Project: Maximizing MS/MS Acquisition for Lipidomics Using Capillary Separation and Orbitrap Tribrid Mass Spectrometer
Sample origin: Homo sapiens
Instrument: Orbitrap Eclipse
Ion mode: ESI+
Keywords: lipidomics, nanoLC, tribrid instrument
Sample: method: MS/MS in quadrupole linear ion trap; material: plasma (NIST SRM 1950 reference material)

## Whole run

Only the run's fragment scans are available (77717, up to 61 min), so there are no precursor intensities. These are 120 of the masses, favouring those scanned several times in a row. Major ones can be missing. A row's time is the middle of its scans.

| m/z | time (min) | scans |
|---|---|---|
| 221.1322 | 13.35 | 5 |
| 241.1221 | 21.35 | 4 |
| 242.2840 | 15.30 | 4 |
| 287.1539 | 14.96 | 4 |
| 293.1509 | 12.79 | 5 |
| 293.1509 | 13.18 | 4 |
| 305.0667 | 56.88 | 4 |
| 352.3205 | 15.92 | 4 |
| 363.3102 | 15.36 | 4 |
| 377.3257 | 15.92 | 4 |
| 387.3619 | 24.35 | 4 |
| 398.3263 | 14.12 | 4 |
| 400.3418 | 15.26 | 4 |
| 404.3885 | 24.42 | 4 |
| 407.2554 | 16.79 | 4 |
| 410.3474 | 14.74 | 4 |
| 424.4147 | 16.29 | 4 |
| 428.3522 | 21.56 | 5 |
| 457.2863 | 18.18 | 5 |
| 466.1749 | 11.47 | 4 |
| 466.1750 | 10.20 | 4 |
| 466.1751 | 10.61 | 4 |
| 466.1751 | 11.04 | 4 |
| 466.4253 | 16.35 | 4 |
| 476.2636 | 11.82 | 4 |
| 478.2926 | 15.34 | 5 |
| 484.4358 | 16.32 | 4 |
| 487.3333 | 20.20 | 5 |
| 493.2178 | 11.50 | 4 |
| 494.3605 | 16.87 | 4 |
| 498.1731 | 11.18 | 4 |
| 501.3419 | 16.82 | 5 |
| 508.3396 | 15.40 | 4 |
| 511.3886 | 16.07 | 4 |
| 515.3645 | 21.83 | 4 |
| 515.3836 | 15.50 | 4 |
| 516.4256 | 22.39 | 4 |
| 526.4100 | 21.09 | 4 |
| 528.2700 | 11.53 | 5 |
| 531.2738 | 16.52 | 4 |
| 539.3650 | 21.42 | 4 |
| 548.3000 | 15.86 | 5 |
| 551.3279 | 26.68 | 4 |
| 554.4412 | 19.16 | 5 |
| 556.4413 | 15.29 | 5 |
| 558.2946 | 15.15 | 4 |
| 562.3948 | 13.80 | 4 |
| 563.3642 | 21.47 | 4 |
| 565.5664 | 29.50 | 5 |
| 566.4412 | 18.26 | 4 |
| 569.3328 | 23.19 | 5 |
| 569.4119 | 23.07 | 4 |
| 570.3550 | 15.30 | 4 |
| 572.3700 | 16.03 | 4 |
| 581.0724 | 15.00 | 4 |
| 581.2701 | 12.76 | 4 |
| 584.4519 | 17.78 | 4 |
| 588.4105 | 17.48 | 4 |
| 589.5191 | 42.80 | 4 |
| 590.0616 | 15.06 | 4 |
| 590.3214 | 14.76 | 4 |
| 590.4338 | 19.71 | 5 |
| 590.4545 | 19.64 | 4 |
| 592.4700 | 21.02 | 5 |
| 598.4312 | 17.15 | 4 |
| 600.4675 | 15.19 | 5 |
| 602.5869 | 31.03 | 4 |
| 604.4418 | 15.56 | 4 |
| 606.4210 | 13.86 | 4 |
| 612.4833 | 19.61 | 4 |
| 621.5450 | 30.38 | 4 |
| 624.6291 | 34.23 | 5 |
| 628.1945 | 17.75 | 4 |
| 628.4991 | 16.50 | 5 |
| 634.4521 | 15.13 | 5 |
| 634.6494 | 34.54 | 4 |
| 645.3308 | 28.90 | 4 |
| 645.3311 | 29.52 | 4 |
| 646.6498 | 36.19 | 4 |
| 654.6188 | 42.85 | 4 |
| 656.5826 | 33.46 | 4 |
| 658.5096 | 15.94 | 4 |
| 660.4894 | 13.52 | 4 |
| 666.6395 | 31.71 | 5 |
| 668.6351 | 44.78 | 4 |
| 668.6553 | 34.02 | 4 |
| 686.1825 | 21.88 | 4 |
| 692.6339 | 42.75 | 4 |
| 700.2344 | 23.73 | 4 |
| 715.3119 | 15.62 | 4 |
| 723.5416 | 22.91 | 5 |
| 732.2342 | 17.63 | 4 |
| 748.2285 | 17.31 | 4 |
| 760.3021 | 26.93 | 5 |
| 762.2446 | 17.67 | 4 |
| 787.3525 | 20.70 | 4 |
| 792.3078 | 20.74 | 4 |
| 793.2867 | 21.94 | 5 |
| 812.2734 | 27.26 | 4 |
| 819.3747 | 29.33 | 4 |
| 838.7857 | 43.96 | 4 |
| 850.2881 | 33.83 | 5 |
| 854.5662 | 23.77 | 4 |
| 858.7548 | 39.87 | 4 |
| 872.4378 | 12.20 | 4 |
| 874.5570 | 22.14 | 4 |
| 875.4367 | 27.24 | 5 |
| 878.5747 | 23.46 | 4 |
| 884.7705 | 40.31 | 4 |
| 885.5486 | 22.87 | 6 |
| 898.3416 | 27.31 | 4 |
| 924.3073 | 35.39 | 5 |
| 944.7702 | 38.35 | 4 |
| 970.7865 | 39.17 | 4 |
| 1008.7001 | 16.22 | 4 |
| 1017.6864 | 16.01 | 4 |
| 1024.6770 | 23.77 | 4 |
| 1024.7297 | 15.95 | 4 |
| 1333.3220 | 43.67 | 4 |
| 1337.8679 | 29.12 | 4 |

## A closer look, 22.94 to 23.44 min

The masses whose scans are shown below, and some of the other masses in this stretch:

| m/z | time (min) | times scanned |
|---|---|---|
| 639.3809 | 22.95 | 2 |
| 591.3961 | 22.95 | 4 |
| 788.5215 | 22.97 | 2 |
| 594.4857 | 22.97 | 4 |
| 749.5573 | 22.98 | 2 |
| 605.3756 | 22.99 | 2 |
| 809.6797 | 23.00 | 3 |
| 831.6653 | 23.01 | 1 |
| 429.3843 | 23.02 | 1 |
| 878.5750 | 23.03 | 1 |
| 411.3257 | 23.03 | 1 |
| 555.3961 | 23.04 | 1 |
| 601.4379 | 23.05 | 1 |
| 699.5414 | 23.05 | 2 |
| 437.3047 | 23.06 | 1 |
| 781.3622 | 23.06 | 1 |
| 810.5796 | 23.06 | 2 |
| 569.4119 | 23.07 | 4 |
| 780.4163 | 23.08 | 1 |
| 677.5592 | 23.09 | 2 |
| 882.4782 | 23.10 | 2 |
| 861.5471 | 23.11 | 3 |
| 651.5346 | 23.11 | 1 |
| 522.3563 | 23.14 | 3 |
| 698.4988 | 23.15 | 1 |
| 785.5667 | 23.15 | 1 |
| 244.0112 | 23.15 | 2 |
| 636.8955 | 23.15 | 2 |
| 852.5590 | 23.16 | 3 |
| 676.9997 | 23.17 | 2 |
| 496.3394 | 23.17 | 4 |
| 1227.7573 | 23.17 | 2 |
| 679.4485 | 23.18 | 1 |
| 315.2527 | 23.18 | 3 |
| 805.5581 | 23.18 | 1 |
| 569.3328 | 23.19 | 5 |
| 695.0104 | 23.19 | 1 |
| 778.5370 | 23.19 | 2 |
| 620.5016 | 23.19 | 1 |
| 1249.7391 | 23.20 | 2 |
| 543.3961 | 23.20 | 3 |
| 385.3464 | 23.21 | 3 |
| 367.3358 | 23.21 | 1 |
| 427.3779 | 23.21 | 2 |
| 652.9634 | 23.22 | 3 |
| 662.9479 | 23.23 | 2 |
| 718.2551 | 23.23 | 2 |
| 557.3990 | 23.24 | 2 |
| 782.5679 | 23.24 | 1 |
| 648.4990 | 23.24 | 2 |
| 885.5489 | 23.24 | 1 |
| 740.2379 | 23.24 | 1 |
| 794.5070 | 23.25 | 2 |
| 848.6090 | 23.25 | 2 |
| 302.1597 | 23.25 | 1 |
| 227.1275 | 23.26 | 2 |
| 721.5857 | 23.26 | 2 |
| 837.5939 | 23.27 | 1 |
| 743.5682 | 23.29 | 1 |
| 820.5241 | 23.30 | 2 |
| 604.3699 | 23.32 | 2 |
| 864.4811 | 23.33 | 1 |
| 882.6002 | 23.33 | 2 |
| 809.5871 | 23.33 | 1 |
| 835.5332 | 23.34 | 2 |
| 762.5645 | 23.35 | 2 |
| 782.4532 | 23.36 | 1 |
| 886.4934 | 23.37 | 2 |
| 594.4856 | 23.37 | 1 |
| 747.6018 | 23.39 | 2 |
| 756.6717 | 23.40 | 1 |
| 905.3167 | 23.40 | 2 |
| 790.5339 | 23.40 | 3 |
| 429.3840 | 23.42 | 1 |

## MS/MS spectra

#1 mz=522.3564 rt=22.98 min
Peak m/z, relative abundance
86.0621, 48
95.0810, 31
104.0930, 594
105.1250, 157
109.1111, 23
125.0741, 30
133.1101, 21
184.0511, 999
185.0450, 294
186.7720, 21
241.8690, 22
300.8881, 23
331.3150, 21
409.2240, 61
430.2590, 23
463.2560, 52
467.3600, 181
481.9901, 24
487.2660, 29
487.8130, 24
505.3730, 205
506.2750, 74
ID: Best ion formula, uncertain: C26H53NO7P+. A better scan would help confirm this.

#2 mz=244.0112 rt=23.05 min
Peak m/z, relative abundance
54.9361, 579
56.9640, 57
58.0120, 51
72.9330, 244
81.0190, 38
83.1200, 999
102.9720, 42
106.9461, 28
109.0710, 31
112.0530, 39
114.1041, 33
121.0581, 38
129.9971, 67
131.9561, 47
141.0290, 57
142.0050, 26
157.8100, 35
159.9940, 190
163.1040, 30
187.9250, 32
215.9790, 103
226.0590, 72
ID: Losses from the precursor: C2H4 to 215.9790.

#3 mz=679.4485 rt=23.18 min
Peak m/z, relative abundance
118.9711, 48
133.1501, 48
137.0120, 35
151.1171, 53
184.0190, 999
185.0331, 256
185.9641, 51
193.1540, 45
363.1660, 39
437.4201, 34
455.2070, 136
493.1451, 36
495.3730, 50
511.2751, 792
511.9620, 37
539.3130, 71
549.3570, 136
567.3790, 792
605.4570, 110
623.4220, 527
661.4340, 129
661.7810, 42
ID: Ion C34H57F2N8O4+; neutral C34H56F2N8O4, RDBE 10; structure open.
Peaks: m/z 661.4340 C34H55F2N8O3+ (loss of H2O); m/z 623.4220 C33H55F2N5O4+•; m/z 605.4570 C33H57F2N7O+•; m/z 567.3790 C32H48FN6O2+; m/z 539.3130 C26H41F2N6O4+; m/z 455.2070 C19H27F2N7O4+•; m/z 193.1540 C8H21N2O3+

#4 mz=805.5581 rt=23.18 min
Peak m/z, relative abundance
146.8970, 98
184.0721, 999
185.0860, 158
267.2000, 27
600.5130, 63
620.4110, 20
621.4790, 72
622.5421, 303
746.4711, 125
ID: Probably PC 38:7, C46H78NO8P, as [M+H]+. The selected precursor is its M+1 isotope peak.

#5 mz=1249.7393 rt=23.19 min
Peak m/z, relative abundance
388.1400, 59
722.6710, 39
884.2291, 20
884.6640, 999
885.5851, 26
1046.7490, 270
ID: [M+Na]+ of C60H110N2O23; a weak lead is CCCCCCCCCCCCCC=CC(O)C(COC1OC(CO)C(OC2OC(CO)C(OC3OC(CO)C(O)C(O)C3NC(C)=O)C(OC3OC(CO)C(O)C(O)C3O)C2O)C(O)C1O)NC(=O)CCCCCCCCCCCCCCC or something close to it. A better scan would help confirm this.
Peaks: m/z 884.6640 C46H94NO14+

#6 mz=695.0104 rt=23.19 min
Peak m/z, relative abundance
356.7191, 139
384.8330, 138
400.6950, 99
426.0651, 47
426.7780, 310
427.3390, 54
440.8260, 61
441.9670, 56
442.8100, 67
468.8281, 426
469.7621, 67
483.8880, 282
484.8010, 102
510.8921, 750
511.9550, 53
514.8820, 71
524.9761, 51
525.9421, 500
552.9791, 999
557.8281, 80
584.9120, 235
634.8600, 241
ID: Likely inorganic or metal-containing ion.

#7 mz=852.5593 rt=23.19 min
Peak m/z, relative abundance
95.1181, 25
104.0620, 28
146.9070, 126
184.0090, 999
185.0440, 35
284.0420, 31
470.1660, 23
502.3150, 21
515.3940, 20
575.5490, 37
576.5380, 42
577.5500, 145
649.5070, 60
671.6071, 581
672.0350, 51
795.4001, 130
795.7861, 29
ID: Best ion formula, uncertain: C43H83NO13P+. Class: Glycerophospholipids. A better scan would help confirm this.
Peaks: m/z 184.0090 C3H6NO8+

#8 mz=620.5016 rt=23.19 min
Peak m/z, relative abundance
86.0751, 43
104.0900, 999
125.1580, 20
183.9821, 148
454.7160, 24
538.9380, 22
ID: Best ion formula, uncertain: C34H71NO6P+. A better scan would help confirm this. Much of the strong signal is not assigned to this ion.

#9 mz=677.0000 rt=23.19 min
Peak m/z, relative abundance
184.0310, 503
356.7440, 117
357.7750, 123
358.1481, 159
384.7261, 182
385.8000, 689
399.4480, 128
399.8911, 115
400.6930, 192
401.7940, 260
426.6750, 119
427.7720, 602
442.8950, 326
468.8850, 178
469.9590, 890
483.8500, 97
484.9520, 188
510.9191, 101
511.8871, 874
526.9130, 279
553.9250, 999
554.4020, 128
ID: Likely inorganic or metal-containing ion.

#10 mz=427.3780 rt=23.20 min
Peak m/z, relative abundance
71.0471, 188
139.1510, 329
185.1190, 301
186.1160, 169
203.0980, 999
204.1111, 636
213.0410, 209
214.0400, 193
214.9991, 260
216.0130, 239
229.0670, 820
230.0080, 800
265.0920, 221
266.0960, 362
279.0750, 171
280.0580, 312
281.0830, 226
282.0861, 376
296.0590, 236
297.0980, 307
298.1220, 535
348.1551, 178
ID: The ion is C26H51O4+. A better scan would help confirm this. Much of the strong signal is not assigned to this ion.

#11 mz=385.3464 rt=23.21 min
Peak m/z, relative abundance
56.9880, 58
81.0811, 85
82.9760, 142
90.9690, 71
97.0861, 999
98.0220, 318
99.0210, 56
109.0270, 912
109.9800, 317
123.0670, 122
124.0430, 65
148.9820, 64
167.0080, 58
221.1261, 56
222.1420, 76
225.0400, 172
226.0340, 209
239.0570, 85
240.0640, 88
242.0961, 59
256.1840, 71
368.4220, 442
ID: Best ion formula, uncertain: C27H45O+. A better scan would help confirm this. Much of the strong signal is not assigned to this ion.

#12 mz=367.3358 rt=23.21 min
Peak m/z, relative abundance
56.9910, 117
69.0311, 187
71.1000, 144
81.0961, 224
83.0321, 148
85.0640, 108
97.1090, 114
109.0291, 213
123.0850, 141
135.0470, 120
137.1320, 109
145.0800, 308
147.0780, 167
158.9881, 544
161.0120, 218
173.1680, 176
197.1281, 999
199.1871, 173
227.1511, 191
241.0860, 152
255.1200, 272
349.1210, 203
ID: Best ion formula, uncertain: C27H43+. Another ion of the same compound would help confirm this.

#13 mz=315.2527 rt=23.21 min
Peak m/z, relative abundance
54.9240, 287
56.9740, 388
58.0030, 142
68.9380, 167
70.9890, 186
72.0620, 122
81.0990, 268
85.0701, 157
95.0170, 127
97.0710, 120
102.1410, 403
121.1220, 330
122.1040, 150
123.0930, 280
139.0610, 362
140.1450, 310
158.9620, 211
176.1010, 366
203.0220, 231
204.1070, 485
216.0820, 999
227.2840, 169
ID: Best ion formula, uncertain: C18H35O4+. A better scan would help confirm this. Much of the strong signal is not assigned to this ion.

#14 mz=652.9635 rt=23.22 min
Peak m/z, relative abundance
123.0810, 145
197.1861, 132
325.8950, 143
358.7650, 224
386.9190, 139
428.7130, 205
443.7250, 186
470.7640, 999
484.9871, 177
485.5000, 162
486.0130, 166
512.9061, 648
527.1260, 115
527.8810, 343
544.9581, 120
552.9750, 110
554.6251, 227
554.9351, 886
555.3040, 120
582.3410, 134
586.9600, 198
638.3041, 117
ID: Likely inorganic or metal-containing ion.

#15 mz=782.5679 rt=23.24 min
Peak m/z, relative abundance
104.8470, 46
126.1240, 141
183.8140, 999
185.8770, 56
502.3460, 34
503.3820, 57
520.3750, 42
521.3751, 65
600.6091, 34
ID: Best ion formula, uncertain: C44H81NO8P+. A better scan would help confirm this. Much of the strong signal is not assigned to this ion.

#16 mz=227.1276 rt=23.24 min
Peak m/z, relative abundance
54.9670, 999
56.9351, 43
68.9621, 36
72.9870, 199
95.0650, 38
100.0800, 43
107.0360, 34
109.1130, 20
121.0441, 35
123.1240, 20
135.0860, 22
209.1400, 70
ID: The ion is C12H19O4+. A better scan would help confirm this. Much of the strong signal is not assigned to this ion.

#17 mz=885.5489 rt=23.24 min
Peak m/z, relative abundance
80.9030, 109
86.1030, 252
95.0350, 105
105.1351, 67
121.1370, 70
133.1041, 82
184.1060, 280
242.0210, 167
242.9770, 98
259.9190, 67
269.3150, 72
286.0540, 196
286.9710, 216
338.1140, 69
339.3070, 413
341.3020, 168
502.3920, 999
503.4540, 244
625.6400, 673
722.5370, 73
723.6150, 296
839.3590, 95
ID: The ion is C47H82O13P+. A better scan would help confirm this.

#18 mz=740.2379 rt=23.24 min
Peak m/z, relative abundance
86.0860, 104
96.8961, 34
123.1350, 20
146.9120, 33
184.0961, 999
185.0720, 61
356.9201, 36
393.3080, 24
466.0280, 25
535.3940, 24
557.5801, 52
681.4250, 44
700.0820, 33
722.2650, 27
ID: Not annotated.

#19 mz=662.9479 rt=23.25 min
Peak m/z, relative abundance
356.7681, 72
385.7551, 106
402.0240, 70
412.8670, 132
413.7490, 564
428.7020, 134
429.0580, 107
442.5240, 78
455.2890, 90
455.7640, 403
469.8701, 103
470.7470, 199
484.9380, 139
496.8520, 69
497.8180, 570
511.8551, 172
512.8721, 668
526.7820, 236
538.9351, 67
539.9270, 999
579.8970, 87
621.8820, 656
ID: Likely inorganic or metal-containing ion.

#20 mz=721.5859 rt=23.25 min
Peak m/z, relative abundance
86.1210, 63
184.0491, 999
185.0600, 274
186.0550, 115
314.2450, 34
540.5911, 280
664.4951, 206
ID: A weak lead: SM 34:0;O3, C39H81N2O7P, [M+H]+. A better scan would help confirm this.
Peaks: m/z 185.0600 C12H9O2+

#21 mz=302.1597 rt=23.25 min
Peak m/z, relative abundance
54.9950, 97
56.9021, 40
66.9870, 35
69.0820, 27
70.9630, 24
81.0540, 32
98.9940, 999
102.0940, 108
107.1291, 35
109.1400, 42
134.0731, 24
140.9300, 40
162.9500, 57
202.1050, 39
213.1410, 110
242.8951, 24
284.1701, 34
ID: Best ion formula, uncertain: C14H24NO6+. A better scan would help confirm this.

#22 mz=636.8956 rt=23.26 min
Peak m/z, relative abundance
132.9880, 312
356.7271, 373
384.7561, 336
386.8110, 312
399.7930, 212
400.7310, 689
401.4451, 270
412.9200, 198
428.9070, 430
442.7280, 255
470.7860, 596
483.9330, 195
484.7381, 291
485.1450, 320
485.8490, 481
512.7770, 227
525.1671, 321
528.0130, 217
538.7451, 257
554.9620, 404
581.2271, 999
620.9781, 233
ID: Likely inorganic or metal-containing ion.

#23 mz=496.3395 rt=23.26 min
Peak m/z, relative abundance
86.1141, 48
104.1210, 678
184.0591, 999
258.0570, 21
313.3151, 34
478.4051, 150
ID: Best ion formula, uncertain: C24H51NO7P+.
Peaks: m/z 184.0591 C8H10NO4+

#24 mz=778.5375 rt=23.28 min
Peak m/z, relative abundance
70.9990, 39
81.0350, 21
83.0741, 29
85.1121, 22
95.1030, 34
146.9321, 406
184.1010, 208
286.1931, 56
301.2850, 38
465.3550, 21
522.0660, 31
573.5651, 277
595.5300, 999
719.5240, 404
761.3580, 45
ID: A weak lead: PC 36:6, C44H76NO8P, [M+H]+. A better scan would help confirm this.
Peaks: m/z 719.5240 C42H74NO6P+•

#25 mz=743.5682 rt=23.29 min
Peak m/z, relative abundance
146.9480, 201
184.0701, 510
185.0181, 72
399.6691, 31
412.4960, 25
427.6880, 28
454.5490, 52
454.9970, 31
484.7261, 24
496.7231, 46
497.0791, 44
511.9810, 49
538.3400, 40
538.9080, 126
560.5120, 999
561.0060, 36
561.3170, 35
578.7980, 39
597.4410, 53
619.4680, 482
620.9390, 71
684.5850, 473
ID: Comes out with scan 20, and the two masses fit one molecule, C39H81N2O7P, as [M+H]+ there and [M+Na]+ here. A weak lead: SM 34:0;O3, C39H81N2O7P, [M+Na]+. Another ion of the same compound would help confirm this.
Peaks: m/z 619.4680 C34H68O7P+; m/z 146.9480 C3O5P+

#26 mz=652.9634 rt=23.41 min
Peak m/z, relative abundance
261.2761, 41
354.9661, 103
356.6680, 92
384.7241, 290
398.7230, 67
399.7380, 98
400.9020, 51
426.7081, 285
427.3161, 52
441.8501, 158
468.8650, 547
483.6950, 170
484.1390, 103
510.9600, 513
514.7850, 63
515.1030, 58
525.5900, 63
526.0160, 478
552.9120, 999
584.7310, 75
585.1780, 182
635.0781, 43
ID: Likely inorganic or metal-containing ion.

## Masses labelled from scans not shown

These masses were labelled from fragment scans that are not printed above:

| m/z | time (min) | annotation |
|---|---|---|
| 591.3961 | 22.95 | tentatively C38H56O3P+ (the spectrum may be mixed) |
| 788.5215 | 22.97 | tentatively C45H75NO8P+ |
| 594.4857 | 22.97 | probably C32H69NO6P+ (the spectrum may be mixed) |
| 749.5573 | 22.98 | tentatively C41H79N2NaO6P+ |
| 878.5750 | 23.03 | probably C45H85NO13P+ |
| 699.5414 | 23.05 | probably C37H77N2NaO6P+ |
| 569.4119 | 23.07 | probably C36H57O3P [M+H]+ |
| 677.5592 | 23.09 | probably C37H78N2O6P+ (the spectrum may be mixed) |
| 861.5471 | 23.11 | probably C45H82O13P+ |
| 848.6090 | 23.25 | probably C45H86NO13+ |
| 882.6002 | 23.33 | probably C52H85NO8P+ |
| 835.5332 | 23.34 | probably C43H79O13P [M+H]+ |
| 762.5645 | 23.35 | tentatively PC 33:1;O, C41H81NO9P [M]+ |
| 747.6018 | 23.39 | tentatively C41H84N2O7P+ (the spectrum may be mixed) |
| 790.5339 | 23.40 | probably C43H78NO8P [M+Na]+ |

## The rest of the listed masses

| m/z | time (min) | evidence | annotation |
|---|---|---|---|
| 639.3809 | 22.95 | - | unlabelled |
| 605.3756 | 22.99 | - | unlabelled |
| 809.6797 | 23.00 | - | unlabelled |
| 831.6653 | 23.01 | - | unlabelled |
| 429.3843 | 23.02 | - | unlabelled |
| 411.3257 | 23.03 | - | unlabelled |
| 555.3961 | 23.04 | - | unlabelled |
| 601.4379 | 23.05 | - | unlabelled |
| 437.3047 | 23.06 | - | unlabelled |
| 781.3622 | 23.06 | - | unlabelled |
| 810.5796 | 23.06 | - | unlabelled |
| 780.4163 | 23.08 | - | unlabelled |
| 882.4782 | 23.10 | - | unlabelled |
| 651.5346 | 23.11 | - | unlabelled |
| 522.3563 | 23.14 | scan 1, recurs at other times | tentatively C26H53NO7P+ (perhaps background, or a peak's tail) |
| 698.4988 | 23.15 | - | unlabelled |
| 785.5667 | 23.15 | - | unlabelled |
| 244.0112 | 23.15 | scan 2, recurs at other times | unlabelled (perhaps background, or a peak's tail) |
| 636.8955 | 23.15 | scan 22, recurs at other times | probably an inorganic or metal-containing ion (perhaps background, or a peak's tail) |
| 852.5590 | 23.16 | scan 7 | tentatively C43H83NO13P+ |
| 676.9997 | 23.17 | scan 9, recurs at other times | probably an inorganic or metal-containing ion (perhaps background, or a peak's tail) |
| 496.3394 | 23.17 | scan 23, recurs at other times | tentatively C24H51NO7P+ (perhaps background, or a peak's tail) |
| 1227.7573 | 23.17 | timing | probably [M+H]+ of the molecule that gives 1249.7391 (C60H110N2O23) |
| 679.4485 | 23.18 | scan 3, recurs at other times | C34H57F2N8O4+ (perhaps background, or a peak's tail) |
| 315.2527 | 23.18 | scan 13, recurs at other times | tentatively C18H35O4+ (the spectrum may be mixed) (perhaps background, or a peak's tail) |
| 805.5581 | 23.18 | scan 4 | perhaps an isotope peak of C46H79NO8P+ |
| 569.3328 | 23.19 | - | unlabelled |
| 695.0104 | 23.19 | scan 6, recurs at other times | probably an inorganic or metal-containing ion (perhaps background, or a peak's tail) |
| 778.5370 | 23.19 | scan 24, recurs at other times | tentatively PC 36:6, C44H76NO8P [M+H]+ (perhaps background, or a peak's tail) |
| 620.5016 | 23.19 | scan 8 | tentatively C34H71NO6P+ (the spectrum may be mixed) |
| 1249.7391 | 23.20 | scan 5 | tentatively CCCCCCCCCCCCCC=CC(O)C(COC1OC(CO)C(OC2OC(CO)C(OC3OC(CO)C(O)C(O)C3NC(C)=O)C(OC3OC(CO)C(O)C(O)C3O)C2O)C(O)C1O)NC(=O)CCCCCCCCCCCCCCC or an isomer, C60H110N2O23 [M+Na]+ |
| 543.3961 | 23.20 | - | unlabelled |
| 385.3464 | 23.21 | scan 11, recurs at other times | tentatively C27H45O+ (the spectrum may be mixed) (perhaps background, or a peak's tail) |
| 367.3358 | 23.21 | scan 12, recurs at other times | tentatively C27H43+ (perhaps background, or a peak's tail) |
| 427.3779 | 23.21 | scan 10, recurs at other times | probably C26H51O4+ (the spectrum may be mixed) (perhaps background, or a peak's tail) |
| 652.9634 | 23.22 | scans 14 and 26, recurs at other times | probably an inorganic or metal-containing ion (perhaps background, or a peak's tail) |
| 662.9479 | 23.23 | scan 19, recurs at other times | probably an inorganic or metal-containing ion (perhaps background, or a peak's tail) |
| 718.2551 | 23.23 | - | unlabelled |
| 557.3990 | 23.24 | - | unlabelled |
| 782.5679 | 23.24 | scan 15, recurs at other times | tentatively C44H81NO8P+ (the spectrum may be mixed) (perhaps background, or a peak's tail) |
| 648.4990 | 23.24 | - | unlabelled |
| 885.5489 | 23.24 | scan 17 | probably C47H82O13P+ |
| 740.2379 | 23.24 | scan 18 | unlabelled |
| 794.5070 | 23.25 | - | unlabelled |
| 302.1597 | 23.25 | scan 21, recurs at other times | tentatively C14H24NO6+ (perhaps background, or a peak's tail) |
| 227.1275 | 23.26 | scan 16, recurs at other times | probably C12H19O4+ (the spectrum may be mixed) (perhaps background, or a peak's tail) |
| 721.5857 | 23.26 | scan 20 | tentatively SM 34:0;O3, C39H81N2O7P [M+H]+ |
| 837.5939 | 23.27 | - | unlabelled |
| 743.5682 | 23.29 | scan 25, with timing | probably [M+Na]+ of the molecule that gives 721.5857 (tentatively SM 34:0;O3) |
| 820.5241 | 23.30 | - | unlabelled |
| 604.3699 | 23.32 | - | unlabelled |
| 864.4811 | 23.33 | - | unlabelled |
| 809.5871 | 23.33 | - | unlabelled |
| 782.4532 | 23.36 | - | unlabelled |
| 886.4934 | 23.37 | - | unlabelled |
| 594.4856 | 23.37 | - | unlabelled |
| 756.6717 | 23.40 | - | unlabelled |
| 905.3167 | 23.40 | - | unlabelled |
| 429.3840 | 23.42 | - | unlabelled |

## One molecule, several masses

- At 23.20 min, 2 masses probably come from one molecule, tentatively CCCCCCCCCCCCCC=CC(O)C(COC1OC(CO)C(OC2OC(CO)C(OC3OC(CO)C(O)C(O)C3NC(C)=O)C(OC3OC(CO)C(O)C(O)C3O)C2O)C(O)C1O)NC(=O)CCCCCCCCCCCCCCC or an isomer (C60H110N2O23): 1249.7391 [M+Na]+ and 1227.7573 [M+H]+.
- At 23.26 min, 2 masses probably come from one molecule, tentatively SM 34:0;O3 (C39H81N2O7P): 721.5857 [M+H]+ and 743.5682 [M+Na]+.